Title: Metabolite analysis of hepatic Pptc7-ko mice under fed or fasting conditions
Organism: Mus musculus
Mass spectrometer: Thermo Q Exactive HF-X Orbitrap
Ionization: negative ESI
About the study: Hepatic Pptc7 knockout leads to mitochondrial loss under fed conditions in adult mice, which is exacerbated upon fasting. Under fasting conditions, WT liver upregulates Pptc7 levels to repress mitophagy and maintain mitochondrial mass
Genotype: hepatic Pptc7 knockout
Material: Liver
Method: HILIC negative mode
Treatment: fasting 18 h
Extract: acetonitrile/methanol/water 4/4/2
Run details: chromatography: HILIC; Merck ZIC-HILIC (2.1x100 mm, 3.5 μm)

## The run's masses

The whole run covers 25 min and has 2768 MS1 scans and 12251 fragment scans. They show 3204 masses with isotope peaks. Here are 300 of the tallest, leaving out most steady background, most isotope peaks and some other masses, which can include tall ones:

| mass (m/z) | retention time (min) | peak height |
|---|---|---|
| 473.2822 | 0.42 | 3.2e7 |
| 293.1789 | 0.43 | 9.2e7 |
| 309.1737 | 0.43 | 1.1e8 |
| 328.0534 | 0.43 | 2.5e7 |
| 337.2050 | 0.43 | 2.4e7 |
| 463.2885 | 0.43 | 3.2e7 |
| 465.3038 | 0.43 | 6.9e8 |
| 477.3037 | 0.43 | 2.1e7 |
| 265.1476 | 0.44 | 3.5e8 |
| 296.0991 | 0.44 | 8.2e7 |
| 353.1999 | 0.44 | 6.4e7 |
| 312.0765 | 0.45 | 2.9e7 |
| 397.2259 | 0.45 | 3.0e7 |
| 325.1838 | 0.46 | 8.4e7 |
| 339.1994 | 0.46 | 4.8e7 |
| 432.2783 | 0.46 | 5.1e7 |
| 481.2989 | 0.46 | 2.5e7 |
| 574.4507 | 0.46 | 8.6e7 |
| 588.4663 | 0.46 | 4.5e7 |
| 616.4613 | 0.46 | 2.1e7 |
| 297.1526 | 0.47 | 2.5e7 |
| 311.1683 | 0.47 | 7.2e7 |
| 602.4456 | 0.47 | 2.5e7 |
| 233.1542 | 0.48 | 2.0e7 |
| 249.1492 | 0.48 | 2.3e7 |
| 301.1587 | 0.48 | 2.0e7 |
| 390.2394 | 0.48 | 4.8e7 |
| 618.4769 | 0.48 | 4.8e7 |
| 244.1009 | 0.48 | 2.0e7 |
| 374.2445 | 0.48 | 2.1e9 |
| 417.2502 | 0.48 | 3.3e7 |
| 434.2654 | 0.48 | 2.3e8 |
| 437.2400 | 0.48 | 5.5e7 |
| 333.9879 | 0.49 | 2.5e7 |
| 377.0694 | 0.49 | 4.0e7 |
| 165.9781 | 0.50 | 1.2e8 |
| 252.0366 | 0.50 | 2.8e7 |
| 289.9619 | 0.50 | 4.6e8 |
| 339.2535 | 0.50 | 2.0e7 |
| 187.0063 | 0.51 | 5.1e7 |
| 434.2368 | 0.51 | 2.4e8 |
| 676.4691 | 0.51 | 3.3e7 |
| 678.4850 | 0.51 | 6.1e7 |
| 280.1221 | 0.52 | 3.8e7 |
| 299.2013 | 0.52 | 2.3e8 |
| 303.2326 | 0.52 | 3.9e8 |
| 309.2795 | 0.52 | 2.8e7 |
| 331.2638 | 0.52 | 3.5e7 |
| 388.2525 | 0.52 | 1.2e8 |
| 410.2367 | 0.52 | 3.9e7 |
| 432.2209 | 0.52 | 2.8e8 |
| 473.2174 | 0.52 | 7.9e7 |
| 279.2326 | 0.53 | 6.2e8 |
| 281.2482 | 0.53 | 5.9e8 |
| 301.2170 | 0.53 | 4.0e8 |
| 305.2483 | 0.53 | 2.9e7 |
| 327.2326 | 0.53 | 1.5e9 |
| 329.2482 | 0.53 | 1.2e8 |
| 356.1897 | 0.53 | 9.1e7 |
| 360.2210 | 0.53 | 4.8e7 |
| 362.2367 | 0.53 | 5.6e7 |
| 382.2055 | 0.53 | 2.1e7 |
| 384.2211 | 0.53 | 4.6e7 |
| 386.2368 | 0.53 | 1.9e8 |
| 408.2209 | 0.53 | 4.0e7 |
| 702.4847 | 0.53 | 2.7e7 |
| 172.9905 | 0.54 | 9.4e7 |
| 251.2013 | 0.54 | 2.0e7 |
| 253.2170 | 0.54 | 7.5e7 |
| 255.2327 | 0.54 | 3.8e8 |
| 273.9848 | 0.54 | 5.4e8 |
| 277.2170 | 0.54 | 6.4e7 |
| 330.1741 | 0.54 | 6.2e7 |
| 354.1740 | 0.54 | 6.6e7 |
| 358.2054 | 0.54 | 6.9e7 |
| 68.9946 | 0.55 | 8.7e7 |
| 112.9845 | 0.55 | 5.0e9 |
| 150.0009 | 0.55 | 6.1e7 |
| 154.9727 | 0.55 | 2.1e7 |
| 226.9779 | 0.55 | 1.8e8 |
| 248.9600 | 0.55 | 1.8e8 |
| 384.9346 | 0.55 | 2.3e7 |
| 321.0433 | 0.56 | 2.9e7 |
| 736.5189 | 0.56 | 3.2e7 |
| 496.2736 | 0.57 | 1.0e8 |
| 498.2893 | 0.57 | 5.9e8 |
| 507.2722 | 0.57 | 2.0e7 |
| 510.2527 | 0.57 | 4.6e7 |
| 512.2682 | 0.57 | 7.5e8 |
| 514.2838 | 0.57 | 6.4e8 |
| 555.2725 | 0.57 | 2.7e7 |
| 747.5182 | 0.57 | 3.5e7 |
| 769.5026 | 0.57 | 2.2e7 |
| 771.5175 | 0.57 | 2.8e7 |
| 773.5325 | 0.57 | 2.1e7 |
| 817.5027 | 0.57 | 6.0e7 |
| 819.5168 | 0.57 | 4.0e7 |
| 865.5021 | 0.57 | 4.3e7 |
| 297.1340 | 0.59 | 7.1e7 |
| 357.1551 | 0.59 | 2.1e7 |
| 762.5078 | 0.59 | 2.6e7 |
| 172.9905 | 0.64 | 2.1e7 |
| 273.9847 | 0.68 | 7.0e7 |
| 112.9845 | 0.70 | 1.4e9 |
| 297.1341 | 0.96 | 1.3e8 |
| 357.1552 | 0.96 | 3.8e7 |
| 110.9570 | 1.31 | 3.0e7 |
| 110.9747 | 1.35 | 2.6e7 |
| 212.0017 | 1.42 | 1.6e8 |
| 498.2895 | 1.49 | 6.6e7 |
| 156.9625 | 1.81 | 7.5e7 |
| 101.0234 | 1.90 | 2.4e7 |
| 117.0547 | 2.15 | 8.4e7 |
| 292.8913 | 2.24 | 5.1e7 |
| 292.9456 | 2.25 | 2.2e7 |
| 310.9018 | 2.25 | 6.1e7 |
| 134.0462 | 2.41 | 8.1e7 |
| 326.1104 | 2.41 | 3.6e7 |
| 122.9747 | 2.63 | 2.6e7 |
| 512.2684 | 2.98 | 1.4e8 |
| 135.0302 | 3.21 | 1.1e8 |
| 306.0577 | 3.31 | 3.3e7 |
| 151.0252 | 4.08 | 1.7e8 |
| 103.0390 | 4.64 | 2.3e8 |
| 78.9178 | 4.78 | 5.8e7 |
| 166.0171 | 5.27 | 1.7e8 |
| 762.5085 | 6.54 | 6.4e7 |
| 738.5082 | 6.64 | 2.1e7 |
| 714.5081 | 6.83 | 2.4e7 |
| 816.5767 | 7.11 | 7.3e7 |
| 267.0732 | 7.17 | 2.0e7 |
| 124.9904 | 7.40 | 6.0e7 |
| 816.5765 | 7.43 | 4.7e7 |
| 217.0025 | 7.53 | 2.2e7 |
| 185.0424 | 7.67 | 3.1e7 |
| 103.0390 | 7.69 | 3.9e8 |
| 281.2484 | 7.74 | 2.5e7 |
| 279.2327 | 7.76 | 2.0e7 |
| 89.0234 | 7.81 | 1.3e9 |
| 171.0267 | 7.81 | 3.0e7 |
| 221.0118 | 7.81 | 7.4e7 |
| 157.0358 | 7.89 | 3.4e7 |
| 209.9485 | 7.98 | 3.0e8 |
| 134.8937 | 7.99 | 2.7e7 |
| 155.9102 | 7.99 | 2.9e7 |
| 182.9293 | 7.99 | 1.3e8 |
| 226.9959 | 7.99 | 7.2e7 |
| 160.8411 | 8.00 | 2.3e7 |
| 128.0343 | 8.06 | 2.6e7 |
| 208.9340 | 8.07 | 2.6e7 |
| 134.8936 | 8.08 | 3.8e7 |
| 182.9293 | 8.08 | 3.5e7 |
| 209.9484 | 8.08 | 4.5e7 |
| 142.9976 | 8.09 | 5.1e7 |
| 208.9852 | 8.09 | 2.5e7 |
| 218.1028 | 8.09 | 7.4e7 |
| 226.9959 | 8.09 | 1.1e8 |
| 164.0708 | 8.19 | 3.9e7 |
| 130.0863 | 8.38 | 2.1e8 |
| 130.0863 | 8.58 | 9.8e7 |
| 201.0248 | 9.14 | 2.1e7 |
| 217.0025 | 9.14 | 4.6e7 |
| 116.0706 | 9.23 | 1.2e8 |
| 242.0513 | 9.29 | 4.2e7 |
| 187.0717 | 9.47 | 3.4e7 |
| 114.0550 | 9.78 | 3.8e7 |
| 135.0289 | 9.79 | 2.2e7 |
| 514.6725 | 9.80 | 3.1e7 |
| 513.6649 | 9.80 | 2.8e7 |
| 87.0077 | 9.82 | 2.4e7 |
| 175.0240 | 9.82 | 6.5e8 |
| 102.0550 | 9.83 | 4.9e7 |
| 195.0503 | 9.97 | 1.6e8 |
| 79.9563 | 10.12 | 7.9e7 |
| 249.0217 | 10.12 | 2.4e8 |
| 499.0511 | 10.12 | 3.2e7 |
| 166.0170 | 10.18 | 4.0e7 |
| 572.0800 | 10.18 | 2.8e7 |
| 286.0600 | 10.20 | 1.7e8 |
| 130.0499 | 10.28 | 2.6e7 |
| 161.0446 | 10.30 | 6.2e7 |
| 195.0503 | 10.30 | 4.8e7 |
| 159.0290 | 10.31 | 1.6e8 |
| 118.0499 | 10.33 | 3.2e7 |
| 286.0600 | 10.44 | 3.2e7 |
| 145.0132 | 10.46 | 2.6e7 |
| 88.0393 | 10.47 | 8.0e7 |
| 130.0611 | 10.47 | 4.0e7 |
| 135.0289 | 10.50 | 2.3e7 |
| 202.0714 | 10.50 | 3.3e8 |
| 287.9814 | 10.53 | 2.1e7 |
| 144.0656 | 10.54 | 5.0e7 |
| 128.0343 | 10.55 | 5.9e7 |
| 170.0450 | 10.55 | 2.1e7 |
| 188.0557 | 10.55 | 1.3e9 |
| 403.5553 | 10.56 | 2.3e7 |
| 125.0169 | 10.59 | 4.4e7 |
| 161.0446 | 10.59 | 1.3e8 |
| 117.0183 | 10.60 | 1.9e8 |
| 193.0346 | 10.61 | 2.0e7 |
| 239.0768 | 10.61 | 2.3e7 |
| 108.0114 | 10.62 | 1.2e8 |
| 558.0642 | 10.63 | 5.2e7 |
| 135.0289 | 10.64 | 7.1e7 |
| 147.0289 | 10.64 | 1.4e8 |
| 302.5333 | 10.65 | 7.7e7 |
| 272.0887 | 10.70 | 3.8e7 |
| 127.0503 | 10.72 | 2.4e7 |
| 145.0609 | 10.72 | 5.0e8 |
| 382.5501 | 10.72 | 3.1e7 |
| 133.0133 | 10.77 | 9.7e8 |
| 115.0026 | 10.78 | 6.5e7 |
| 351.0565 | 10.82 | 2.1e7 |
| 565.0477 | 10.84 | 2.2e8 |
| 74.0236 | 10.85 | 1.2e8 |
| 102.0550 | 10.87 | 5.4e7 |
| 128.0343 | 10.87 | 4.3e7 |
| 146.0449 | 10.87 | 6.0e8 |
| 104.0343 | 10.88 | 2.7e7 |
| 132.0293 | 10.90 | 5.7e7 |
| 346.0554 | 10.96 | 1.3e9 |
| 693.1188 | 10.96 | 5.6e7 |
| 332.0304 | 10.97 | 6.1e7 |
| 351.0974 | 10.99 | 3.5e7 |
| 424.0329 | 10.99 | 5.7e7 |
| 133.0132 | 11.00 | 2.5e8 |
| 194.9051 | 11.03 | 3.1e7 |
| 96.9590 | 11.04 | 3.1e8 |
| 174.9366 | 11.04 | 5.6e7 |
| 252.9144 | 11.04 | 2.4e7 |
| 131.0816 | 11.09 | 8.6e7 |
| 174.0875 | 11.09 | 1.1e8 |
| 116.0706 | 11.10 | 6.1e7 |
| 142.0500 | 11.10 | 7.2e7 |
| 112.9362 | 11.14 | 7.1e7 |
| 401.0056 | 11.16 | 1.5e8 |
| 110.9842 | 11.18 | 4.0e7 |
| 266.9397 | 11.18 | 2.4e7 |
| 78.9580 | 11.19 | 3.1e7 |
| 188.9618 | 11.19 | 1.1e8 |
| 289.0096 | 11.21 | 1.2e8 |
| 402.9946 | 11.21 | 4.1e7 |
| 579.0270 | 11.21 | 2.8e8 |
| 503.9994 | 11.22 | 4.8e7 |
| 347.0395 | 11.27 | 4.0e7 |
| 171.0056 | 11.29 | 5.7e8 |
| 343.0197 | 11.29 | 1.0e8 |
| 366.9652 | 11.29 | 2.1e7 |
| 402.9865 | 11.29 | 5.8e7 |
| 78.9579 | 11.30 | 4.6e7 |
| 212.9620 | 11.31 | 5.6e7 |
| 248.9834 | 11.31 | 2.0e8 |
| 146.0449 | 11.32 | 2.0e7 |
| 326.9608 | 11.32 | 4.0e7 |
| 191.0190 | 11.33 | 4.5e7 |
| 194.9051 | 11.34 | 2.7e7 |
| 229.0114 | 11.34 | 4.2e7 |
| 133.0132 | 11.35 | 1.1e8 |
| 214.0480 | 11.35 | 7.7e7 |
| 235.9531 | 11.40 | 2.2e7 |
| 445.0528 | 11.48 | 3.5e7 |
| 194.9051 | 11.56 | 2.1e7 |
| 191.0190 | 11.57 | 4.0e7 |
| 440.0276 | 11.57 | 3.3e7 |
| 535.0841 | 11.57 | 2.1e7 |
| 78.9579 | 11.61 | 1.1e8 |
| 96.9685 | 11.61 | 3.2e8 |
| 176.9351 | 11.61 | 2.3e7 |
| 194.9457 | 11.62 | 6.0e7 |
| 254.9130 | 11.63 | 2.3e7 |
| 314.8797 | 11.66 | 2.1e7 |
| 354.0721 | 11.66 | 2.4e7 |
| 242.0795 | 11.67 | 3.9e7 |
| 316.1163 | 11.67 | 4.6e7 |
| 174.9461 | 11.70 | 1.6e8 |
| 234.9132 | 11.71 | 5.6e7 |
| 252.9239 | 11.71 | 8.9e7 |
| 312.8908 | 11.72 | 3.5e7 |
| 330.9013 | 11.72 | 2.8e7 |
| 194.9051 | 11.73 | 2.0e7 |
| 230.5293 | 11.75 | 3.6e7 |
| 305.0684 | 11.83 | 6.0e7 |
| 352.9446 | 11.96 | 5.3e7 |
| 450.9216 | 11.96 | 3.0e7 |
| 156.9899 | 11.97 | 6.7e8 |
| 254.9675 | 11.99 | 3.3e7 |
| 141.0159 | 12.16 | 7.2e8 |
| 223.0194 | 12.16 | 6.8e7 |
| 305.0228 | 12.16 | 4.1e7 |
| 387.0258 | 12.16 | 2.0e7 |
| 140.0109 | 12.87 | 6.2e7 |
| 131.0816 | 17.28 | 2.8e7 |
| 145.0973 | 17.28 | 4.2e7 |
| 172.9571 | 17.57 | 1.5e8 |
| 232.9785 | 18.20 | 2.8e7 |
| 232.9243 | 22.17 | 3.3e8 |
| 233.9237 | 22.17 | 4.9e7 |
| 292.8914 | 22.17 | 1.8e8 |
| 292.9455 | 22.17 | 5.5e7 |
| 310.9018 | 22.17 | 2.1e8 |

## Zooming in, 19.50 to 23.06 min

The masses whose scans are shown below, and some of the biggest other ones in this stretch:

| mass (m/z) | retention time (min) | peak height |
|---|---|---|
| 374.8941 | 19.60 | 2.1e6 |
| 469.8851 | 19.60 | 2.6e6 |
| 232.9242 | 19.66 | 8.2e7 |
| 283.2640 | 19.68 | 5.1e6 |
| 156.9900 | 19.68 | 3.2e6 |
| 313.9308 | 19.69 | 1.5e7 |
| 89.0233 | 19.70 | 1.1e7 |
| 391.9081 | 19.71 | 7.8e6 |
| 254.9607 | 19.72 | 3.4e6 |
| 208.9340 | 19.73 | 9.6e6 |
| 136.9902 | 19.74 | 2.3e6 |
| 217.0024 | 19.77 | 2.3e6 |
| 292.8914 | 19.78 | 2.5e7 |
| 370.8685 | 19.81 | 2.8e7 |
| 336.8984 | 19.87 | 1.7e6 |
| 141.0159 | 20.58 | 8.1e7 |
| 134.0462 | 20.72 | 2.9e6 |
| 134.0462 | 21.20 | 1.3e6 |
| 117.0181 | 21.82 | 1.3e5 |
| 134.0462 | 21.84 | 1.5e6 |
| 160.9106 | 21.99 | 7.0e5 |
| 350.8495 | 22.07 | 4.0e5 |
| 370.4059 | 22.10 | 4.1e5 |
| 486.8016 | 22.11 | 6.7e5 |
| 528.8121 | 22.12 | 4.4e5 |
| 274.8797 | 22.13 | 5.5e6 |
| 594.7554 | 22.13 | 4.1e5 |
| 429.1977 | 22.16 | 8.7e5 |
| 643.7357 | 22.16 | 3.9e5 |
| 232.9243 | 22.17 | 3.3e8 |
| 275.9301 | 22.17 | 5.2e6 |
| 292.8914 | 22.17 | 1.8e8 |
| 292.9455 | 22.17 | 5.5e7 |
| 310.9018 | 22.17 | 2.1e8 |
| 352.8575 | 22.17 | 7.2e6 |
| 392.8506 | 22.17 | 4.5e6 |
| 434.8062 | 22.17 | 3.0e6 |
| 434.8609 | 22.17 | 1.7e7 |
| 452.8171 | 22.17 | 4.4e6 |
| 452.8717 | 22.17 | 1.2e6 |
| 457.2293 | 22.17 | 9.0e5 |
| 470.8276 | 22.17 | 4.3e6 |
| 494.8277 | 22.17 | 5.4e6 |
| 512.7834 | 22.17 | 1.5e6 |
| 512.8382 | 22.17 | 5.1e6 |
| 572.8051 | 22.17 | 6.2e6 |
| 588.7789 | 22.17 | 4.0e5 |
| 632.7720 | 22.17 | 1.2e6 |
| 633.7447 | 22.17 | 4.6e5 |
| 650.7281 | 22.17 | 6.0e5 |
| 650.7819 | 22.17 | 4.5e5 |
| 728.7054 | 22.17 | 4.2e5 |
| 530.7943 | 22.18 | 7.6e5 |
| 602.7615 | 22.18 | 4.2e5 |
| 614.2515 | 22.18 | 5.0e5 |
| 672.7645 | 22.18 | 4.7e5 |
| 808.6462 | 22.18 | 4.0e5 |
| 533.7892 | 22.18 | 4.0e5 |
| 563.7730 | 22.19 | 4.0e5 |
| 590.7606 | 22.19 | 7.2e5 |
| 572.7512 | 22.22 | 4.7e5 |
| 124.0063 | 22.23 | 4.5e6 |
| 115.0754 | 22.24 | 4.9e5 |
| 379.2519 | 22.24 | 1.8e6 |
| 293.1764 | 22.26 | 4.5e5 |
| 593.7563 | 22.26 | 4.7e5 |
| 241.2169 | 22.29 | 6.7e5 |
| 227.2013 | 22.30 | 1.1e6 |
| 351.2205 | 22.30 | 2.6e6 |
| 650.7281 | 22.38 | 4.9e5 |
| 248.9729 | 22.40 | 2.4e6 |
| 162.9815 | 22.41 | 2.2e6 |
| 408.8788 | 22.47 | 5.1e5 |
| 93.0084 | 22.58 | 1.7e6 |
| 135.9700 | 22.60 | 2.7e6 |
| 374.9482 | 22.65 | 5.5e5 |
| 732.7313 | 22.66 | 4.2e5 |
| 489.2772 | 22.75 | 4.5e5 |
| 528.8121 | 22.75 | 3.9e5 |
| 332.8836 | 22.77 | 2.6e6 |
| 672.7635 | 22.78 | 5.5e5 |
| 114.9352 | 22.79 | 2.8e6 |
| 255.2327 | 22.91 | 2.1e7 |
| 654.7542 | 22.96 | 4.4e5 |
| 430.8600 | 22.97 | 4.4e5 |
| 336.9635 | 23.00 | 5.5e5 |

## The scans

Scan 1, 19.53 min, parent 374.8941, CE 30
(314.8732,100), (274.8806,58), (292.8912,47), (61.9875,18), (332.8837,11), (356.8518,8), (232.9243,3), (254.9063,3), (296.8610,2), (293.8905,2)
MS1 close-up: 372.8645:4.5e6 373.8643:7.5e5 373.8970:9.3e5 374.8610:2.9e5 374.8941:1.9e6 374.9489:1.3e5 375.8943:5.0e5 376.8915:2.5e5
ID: Reads as inorganic or metal-containing ion.

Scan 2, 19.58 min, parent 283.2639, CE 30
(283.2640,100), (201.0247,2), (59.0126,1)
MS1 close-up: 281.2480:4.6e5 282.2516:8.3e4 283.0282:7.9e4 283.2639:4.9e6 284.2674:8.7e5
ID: The ion is C18H35O2-.

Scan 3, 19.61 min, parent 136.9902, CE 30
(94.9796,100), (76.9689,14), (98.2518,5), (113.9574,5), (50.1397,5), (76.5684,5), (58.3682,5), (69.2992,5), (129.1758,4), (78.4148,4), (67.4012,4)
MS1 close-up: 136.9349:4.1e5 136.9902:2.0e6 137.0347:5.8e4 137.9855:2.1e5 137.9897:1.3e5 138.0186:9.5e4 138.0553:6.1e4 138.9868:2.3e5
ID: Reads as inorganic or metal-containing ion. A better scan would help confirm this.

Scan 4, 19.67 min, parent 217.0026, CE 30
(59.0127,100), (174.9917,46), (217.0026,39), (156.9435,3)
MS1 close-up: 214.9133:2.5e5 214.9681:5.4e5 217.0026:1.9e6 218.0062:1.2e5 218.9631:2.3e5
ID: Neutral losses: C2H2O to 174.9917. Formula candidates: C4H11O6P2-, score 0.17. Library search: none.

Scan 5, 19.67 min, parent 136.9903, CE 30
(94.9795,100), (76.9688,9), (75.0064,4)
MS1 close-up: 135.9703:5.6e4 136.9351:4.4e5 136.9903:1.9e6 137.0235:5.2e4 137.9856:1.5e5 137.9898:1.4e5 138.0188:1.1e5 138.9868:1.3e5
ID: Reads as inorganic or metal-containing ion. A better scan would help confirm this.

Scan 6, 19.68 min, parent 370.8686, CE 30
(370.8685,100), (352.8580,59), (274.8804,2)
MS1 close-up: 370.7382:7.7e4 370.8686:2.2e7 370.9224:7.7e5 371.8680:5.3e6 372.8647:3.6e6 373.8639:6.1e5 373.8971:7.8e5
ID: Reads as inorganic or metal-containing ion. A better scan would help confirm this.

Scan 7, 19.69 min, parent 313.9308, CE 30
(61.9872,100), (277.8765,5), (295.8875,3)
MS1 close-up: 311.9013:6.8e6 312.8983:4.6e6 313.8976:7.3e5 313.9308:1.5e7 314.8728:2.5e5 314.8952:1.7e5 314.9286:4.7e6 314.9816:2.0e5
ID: Reads as inorganic or metal-containing ion.

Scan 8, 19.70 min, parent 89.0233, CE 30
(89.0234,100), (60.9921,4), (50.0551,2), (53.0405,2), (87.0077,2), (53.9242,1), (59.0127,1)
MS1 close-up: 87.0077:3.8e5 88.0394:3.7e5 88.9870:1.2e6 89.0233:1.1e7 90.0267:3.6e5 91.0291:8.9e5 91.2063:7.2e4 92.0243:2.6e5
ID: Neutral losses: C2H4 to 60.9921, CH2O to 59.0127. Likely formula C3H6O3 ([M-H]-, ion C3H5O3-).

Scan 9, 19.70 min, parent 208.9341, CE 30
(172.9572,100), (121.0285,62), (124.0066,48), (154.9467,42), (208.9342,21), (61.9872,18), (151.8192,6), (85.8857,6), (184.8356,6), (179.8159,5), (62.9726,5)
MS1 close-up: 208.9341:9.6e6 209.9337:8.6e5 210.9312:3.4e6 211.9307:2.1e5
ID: Reads as metal adduct ion.

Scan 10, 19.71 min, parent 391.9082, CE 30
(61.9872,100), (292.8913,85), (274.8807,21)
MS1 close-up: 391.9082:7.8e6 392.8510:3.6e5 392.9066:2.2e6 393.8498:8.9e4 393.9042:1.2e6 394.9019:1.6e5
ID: Reads as inorganic or metal-containing ion.

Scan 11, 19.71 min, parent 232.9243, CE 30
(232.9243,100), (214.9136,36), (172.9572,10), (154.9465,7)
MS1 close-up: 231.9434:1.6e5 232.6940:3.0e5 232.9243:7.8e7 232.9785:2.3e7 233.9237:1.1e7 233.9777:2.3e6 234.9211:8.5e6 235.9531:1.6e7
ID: Reads as inorganic or metal-containing ion.

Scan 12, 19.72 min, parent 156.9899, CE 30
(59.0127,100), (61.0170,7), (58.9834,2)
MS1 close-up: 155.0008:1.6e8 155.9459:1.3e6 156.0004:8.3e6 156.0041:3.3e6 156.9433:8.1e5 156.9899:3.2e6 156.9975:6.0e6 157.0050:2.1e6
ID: Neutral losses: H3PO4 to 59.0127. No confident formula. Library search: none. The spectrum may be mixed.

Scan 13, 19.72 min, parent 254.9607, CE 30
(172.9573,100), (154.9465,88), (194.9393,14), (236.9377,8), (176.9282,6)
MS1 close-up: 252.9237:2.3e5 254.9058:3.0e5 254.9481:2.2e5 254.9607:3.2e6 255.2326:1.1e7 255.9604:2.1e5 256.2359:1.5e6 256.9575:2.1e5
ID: Reads as inorganic or metal-containing ion. The spectrum may be mixed.

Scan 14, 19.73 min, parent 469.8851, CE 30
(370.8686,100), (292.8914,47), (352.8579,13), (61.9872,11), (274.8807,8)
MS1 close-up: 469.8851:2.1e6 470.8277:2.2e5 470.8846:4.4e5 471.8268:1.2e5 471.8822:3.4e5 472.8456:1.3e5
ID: Reads as inorganic or metal-containing ion.

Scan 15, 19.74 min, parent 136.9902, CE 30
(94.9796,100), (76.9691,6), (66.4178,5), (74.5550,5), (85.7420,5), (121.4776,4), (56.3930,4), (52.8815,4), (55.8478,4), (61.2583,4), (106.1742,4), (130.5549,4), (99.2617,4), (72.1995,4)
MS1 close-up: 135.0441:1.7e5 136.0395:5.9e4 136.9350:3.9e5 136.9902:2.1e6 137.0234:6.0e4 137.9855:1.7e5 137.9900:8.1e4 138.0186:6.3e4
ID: Reads as inorganic or metal-containing ion. A better scan would help confirm this.

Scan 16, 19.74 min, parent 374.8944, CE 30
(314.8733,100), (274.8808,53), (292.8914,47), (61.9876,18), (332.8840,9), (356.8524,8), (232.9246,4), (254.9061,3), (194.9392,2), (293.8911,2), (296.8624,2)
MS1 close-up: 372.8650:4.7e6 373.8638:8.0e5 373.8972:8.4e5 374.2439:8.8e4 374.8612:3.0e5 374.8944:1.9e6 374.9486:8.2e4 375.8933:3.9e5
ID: Reads as inorganic or metal-containing ion.

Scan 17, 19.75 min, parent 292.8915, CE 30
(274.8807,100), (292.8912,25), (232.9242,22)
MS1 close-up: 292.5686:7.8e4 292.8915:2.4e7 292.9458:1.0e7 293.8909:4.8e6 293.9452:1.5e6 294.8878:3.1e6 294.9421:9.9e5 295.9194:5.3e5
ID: Reads as inorganic or metal-containing ion. A better scan would help confirm this.

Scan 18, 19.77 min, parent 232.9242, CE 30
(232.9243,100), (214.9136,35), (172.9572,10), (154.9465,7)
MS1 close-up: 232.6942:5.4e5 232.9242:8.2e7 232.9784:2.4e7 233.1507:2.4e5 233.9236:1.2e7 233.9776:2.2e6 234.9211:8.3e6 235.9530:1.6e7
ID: Reads as inorganic or metal-containing ion.

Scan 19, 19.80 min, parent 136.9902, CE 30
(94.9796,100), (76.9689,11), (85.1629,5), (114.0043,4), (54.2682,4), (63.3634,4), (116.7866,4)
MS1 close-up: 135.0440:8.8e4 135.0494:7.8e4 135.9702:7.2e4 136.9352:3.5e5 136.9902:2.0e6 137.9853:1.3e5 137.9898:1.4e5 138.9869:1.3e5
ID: Reads as inorganic or metal-containing ion. A better scan would help confirm this.

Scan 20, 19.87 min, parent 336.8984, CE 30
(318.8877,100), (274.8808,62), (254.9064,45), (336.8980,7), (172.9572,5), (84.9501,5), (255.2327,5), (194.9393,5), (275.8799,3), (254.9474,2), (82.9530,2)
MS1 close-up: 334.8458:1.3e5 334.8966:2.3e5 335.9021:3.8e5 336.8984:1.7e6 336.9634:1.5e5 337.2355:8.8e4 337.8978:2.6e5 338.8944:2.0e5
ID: Reads as inorganic or metal-containing ion.

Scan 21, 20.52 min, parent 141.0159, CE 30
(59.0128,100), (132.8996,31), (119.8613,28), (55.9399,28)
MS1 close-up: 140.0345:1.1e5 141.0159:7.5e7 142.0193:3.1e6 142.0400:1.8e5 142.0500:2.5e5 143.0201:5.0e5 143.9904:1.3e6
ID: Reads as inorganic or metal-containing ion.

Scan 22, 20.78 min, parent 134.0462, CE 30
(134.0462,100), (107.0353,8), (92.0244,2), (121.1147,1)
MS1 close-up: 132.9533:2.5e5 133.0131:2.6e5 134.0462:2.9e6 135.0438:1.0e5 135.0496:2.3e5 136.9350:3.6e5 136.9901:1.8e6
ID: The ion is C5H4N5-.

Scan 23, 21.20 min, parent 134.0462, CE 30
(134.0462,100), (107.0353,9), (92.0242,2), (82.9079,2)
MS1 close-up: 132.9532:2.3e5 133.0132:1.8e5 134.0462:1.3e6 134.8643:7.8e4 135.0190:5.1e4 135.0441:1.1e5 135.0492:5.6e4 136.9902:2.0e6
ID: The ion is C5H4N5-.

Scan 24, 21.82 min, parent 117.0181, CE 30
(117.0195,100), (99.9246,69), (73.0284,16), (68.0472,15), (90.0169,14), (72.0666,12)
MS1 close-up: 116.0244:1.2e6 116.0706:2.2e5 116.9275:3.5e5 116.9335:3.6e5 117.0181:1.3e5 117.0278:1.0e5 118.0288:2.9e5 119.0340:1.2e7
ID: No confident formula. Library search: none. The spectrum may be mixed.

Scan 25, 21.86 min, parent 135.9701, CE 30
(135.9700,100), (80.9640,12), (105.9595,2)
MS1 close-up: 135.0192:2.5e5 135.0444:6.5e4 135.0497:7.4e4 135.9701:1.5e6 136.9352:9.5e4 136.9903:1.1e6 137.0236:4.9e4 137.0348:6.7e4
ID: Likely formula C2H3NO4S ([M-H]-, ion C2H2NO4S-).
Structure candidates for C2H3NO4S [M-H]-, most likely first:
  0.19 isocyanatomethanesulfonic acid, O=C=NCS(=O)(=O)O
  0.05 O=C1COS(=O)(=O)N1 (in silico)
  0.76 something else

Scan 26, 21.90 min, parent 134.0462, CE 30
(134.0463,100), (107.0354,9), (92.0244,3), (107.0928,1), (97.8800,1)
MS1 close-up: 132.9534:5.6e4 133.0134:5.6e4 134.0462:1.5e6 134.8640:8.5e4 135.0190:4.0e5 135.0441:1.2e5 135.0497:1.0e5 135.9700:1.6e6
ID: The ion is C5H4N5-.

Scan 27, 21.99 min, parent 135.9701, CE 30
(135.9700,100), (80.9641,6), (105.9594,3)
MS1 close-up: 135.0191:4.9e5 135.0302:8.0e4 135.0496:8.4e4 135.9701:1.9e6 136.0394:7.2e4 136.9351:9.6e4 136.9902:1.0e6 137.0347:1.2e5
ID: Likely formula C2H3NO4S ([M-H]-, ion C2H2NO4S-).
Structure candidates for C2H3NO4S [M-H]-, most likely first:
  0.19 isocyanatomethanesulfonic acid, O=C=NCS(=O)(=O)O
  0.05 O=C1COS(=O)(=O)N1 (in silico)
  0.76 something else

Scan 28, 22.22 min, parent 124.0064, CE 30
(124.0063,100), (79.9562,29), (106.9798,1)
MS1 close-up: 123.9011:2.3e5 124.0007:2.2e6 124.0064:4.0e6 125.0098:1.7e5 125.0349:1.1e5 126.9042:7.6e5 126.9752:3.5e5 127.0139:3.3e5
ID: Taurine, NCCS(=O)(=O)O; C2H7NO3S, [M-H]-. No standard was run. Class: Organic sulfonic acids and derivatives.
Structure candidates for C2H7NO3S [M-H]-, most likely first:
  0.93 Taurine, NCCS(=O)(=O)O
  0.07 something else

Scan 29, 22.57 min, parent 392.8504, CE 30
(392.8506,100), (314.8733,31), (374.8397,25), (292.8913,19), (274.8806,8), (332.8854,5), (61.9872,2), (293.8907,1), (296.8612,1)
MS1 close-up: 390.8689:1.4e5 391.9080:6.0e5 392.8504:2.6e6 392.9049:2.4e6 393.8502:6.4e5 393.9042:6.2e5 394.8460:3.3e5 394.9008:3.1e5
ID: Reads as inorganic or metal-containing ion.

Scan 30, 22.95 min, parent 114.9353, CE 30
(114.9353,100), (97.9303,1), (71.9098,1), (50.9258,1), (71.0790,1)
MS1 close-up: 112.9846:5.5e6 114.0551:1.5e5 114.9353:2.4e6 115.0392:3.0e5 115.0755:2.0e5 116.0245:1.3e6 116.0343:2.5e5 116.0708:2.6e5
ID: Reads as inorganic or metal-containing ion.

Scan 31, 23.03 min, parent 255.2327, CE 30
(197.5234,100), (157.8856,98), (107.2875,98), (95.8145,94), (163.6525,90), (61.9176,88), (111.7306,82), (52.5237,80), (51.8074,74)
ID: The ion is C16H31O2-. A better scan would help confirm this. Some main peaks are unassigned, so the spectrum may be mixed.

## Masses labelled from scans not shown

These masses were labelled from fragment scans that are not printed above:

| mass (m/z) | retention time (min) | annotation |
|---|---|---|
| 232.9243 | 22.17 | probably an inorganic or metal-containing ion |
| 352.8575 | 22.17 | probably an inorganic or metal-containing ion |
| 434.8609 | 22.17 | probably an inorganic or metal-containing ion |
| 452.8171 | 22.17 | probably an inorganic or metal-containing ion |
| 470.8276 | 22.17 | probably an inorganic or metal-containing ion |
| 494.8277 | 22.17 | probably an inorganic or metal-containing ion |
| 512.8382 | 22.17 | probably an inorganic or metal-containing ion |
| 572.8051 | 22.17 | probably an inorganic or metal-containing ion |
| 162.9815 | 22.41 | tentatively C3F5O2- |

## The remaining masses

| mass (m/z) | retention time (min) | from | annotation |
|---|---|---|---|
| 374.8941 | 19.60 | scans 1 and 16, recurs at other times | probably an inorganic or metal-containing ion (perhaps background, or a peak's tail) |
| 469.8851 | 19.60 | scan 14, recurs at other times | probably an inorganic or metal-containing ion (perhaps background, or a peak's tail) |
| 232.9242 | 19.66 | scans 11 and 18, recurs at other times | probably an inorganic or metal-containing ion (perhaps background, or a peak's tail) |
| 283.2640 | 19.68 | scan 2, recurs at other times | probably C18H35O2- (perhaps background, or a peak's tail) |
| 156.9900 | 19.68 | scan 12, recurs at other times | not assigned (perhaps background, or a peak's tail) |
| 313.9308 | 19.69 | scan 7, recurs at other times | probably an inorganic or metal-containing ion (perhaps background, or a peak's tail) |
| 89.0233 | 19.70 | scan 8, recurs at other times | probably C3H6O3 [M-H]- (perhaps background, or a peak's tail) |
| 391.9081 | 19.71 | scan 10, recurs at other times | probably an inorganic or metal-containing ion (perhaps background, or a peak's tail) |
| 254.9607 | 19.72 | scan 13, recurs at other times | probably an inorganic or metal-containing ion (perhaps background, or a peak's tail) |
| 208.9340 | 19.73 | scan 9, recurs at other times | probably a metal adduct ion (perhaps background, or a peak's tail) |
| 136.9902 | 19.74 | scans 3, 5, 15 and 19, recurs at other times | probably an inorganic or metal-containing ion (perhaps background, or a peak's tail) |
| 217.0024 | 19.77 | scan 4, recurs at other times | not assigned (perhaps background, or a peak's tail) |
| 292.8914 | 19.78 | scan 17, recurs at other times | probably an inorganic or metal-containing ion (perhaps background, or a peak's tail) |
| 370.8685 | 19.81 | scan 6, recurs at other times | probably an inorganic or metal-containing ion (perhaps background, or a peak's tail) |
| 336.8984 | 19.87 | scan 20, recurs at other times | probably an inorganic or metal-containing ion (perhaps background, or a peak's tail) |
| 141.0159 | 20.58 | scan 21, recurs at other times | probably an inorganic or metal-containing ion (perhaps background, or a peak's tail) |
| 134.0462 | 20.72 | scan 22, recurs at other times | C5H4N5- (perhaps background, or a peak's tail) |
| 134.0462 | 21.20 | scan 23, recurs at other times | C5H4N5- (perhaps background, or a peak's tail) |
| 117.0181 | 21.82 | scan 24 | not assigned |
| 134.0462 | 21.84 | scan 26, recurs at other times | C5H4N5- (perhaps background, or a peak's tail) |
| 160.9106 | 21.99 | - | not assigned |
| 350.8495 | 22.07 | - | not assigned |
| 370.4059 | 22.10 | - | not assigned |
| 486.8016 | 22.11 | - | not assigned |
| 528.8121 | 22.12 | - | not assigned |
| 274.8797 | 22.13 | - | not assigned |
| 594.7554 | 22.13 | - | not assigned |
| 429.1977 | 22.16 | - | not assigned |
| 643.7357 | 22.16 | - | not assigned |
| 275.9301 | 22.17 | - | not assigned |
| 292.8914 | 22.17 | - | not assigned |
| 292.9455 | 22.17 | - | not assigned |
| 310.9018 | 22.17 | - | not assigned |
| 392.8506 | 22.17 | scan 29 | probably an inorganic or metal-containing ion |
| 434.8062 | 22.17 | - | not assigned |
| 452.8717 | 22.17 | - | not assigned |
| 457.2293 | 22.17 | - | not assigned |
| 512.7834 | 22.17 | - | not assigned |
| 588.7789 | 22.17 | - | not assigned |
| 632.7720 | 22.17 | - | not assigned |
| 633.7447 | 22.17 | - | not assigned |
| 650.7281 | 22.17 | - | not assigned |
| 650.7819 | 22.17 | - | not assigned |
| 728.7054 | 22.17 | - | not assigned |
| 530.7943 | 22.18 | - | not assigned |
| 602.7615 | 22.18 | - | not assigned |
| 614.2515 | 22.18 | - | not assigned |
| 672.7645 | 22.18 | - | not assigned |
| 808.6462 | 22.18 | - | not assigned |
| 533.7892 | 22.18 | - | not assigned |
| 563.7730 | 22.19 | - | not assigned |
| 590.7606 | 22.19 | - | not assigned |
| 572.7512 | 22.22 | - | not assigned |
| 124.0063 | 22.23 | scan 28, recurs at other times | Taurine, C2H7NO3S [M-H]- (perhaps background, or a peak's tail) |
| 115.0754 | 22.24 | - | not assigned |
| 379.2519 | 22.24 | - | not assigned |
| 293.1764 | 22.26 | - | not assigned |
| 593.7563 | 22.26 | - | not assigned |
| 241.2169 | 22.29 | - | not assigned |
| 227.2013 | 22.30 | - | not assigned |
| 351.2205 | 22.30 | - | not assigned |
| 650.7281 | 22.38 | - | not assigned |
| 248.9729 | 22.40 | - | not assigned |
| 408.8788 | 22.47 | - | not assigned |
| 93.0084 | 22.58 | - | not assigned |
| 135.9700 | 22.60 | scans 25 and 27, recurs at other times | probably C2H3NO4S [M-H]- (perhaps background, or a peak's tail) |
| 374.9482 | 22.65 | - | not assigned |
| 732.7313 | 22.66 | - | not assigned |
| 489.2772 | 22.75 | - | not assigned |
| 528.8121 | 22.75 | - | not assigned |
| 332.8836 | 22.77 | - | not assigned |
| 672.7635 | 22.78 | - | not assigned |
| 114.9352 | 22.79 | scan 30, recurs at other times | probably an inorganic or metal-containing ion (perhaps background, or a peak's tail) |
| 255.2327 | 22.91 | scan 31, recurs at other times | probably C16H31O2- (the spectrum may be mixed) (perhaps background, or a peak's tail) |
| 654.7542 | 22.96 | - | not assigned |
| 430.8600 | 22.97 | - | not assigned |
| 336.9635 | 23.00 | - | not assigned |